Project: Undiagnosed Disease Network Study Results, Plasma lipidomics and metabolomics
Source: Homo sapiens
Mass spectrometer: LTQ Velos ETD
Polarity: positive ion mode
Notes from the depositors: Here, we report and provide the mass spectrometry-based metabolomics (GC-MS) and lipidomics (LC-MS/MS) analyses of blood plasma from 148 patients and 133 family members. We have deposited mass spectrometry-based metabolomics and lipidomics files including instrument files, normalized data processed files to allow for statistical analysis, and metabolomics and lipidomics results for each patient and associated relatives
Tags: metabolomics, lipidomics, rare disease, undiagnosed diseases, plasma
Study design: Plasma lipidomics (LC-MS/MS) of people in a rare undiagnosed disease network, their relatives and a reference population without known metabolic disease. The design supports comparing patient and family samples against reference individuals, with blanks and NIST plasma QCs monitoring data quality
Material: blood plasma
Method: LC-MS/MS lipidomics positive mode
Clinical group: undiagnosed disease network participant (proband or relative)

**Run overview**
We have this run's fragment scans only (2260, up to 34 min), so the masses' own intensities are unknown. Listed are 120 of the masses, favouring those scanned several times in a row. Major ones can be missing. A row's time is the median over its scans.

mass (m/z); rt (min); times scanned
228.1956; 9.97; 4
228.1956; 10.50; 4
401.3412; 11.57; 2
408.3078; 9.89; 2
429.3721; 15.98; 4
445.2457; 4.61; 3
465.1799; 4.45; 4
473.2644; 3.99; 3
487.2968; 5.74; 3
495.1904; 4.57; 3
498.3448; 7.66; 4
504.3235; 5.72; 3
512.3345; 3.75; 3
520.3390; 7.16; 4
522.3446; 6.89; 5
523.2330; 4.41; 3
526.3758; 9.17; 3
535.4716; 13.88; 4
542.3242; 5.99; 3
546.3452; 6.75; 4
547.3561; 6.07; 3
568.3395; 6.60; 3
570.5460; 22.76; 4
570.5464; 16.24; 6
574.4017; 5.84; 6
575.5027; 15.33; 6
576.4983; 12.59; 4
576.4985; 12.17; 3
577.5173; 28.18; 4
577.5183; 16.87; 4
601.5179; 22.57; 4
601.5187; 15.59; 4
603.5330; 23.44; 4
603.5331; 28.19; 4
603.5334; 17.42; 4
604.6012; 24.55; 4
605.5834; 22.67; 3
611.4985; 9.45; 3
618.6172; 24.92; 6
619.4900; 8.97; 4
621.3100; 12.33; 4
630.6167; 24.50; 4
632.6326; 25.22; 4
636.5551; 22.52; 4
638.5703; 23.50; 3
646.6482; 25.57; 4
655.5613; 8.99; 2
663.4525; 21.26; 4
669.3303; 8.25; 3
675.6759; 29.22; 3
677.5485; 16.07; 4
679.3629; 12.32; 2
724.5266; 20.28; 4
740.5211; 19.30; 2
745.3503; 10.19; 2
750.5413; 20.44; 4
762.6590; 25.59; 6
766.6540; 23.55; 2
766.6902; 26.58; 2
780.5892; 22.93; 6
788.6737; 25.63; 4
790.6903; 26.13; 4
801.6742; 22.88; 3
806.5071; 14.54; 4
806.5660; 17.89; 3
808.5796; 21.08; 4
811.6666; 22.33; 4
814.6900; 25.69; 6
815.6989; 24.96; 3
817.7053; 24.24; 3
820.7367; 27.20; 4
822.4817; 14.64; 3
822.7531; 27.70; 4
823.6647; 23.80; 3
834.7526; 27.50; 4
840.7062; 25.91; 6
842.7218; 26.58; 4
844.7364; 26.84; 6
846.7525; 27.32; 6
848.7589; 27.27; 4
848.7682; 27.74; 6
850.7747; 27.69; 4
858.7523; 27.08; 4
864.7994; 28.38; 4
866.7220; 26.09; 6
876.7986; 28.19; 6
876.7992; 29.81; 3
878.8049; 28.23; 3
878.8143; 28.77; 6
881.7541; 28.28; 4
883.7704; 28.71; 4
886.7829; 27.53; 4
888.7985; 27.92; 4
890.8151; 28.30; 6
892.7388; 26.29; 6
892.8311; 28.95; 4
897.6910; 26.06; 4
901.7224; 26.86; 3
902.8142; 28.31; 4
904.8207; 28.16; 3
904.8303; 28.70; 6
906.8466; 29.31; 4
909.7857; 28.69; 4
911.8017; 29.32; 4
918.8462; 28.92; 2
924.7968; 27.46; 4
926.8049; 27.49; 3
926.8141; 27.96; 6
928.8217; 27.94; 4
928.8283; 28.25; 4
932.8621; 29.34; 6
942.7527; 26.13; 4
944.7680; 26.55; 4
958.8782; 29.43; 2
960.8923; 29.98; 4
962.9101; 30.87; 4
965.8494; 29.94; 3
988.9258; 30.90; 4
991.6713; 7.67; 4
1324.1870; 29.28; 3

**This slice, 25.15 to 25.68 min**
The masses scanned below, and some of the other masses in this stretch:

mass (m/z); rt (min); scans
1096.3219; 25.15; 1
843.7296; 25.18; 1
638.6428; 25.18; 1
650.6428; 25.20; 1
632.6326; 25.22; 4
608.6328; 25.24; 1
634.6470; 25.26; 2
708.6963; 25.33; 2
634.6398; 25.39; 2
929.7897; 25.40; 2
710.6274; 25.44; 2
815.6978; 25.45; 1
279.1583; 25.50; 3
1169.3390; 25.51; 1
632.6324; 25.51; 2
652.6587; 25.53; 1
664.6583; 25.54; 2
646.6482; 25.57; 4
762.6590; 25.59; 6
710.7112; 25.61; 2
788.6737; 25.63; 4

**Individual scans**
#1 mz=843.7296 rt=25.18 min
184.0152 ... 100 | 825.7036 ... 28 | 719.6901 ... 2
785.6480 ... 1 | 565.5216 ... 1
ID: Likely the lipid SM 44:1;O2 (C49H100N2O6P, [M]+).
Peak assignments: 184.0152: C7H7NO3P+

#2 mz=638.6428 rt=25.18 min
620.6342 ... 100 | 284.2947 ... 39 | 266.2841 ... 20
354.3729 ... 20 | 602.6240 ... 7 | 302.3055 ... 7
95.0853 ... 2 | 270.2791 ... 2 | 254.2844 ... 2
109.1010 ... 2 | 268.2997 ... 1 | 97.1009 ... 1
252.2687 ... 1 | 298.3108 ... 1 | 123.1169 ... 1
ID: Likely the lipid Cer 41:0;O2 (C41H83NO3, [M+H]+).
Peak assignments: 620.6342: C41H82NO2+ loss of H2O | 602.6240: C41H80NO+ loss of 2 H2O | 354.3729: C23H48NO+ | 302.3055: C18H40NO2+ | 284.2947: C18H38NO+ | 266.2841: C18H36N+

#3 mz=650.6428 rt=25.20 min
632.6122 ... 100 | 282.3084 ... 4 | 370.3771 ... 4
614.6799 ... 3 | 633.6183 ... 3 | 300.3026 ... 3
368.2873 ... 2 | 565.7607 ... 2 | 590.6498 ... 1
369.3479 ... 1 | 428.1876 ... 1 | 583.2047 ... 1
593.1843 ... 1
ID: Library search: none. Candidate ion formulas, none certain: C42H84NO3+, score 0.73. Top candidate: [M+H]+ of C42H83NO3.

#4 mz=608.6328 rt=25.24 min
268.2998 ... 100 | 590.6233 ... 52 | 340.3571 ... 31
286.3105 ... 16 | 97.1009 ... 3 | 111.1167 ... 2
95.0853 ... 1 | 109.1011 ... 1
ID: Ion C40H82NO2+, likely [M+H]+ of C40H81NO2; structure open. Class: Fatty Acyls.
Peak assignments: 590.6233: C40H80NO+ loss of H2O | 340.3571: C22H46NO+ | 286.3105: C18H40NO+ | 268.2998: C18H38N+

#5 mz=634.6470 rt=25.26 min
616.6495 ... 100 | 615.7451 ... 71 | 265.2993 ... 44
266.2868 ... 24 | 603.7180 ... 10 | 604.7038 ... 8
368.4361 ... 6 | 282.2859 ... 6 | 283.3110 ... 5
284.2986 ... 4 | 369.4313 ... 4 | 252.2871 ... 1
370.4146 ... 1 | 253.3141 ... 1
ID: Best ion formula, uncertain: C42H84NO2+. This scan alone may not settle the call. Much of the strong signal is not assigned to this ion.

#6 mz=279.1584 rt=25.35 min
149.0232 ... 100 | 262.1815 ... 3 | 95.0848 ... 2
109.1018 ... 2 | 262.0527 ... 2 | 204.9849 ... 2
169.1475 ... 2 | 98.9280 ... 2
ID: Tentatively Dibutyl phthalate, CCCCOC(=O)c1ccccc1C(=O)OCCCC or a related isomer (C16H22O4, [M+H]+).
Peak assignments: 149.0232: C8H5O3+

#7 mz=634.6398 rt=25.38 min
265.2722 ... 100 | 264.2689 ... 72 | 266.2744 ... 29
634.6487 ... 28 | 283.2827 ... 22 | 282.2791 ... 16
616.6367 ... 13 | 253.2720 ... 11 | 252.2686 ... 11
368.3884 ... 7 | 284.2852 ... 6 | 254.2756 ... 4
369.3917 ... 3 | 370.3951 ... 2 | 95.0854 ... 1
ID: Best ion formula, uncertain: C42H82NO2+. What was isolated is the M+2 isotope of that ion.

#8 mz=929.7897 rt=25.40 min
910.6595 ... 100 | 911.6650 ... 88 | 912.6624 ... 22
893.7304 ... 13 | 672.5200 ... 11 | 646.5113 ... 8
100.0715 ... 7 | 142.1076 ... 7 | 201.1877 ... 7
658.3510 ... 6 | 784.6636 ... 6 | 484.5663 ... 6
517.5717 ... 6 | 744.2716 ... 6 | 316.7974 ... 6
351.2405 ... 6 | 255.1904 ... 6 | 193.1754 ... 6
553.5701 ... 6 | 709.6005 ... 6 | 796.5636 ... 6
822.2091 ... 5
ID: Best ion formula, uncertain: C57H105N2O7+. This ion alone may not settle the call.

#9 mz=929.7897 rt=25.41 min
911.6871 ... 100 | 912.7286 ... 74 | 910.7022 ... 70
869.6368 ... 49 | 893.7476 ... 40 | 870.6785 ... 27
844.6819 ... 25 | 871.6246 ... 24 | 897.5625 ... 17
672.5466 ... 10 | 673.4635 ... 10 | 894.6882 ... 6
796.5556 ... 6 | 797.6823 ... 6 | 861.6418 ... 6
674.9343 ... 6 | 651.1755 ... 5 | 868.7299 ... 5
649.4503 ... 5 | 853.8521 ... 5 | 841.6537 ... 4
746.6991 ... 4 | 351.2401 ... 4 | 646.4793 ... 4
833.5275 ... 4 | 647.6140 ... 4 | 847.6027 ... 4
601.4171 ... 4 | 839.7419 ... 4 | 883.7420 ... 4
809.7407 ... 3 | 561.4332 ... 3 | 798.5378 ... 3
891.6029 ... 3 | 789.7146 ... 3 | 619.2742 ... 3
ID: Best ion formula, uncertain: C57H105N2O7+. This ion alone may not settle the call.

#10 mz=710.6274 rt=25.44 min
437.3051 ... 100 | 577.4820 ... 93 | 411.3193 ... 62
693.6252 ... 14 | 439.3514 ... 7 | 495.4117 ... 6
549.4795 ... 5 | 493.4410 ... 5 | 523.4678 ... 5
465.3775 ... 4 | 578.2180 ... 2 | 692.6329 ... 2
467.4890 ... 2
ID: Best ion formula, uncertain: C43H84NO6+. This scan alone may not settle the call. Much of the strong signal is not assigned to this ion.

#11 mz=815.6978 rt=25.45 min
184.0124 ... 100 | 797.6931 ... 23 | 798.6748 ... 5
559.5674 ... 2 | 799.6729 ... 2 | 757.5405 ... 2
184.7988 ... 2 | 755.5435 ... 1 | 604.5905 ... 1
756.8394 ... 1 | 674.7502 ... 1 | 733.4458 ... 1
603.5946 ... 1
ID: Tentatively the lipid SM 42:1;O2 (C47H95N2O6P, [M+H]+). This scan alone may not settle the call.
Peak assignments: 798.6748: C47H93NO6P+ loss of NH3

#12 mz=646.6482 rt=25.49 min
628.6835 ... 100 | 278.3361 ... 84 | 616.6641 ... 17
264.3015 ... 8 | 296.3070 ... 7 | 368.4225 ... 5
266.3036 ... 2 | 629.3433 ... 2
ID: Ion formula C43H84NO2+; adduct and structure open. This scan alone may not settle the call. Much of the strong signal is not assigned to this ion.

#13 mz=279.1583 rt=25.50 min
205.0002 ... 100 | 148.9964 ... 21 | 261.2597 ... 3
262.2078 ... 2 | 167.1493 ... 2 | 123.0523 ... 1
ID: Ion formula C16H23O4+; adduct and structure open. This scan alone may not settle the call. Much of the strong signal is not assigned to this ion.

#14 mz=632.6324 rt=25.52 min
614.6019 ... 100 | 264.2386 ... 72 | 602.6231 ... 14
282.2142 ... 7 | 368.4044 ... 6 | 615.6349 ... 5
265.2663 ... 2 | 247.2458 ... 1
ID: Likely inorganic or metal-containing ion.

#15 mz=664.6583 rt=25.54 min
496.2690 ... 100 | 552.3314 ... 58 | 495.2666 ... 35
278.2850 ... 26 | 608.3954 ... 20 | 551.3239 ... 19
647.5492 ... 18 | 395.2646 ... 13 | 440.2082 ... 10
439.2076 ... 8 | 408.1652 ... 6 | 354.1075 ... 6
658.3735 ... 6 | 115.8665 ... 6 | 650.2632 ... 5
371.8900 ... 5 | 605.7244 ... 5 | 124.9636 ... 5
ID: Best ion formula, uncertain: C43H86NO3+. Much of the strong signal is not assigned to this ion.

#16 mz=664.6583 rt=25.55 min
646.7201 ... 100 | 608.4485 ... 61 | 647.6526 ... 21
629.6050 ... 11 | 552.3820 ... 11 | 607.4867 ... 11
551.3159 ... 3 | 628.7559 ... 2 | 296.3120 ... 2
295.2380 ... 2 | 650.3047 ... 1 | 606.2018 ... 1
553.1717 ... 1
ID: Best ion formula, uncertain: C43H86NO3+. This scan alone may not settle the call. Much of the strong signal is not assigned to this ion.

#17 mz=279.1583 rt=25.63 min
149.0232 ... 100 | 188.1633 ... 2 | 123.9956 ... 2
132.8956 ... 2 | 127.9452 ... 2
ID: Ion C16H23O4+, likely [M+H]+ of C16H22O4; structure open. Class: Benzene and substituted derivatives.
Peak assignments: 149.0232: C8H5O3+
Possible structures for C16H22O4 [M+H]+ (probability): Dibutyl phthalate, CCCCOC(=O)c1ccccc1C(=O)OCCCC, p=27% | Diisobutyl phthalate, CC(C)COC(=O)c1ccccc1C(=O)OCC(C)C, p=7% | Octyl hydrogen phthalate, CCCCCCCCOC(=O)c1ccccc1C(=O)O, p=6% | other, p=60%

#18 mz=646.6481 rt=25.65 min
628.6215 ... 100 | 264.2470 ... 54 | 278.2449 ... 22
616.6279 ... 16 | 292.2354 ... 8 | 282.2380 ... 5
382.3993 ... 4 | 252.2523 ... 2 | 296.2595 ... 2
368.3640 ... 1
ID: Best ion formula, uncertain: C43H84NO2+. This scan alone may not settle the call.

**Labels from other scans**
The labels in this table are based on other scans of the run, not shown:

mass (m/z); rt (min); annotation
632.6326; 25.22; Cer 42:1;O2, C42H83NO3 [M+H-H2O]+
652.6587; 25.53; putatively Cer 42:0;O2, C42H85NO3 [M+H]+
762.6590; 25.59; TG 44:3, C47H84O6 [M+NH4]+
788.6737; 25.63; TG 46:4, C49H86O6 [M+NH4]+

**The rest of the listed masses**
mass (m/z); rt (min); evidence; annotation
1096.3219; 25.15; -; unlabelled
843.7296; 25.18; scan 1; likely SM 44:1;O2, C49H100N2O6P [M]+
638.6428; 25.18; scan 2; likely Cer 41:0;O2, C41H83NO3 [M+H]+
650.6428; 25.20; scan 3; unlabelled
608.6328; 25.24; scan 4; probably C40H81NO2 [M+H]+
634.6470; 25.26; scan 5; tentatively C42H84NO2+ (the spectrum may be mixed)
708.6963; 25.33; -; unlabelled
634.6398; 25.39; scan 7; perhaps an isotope peak of C42H82NO2+
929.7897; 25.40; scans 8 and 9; tentatively C57H105N2O7+
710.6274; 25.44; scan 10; tentatively C43H84NO6+ (the spectrum may be mixed)
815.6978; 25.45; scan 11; tentatively SM 42:1;O2, C47H95N2O6P [M+H]+
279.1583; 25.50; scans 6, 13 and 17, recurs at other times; tentatively Dibutyl phthalate or an isomer, C16H22O4 [M+H]+, usually a lab contaminant (perhaps background, or a peak's tail)
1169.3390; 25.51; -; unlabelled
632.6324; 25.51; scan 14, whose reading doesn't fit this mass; unlabelled
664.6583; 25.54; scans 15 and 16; tentatively C43H86NO3+ (the spectrum may be mixed)
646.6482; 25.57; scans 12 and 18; probably C43H84NO2+ (the spectrum may be mixed)
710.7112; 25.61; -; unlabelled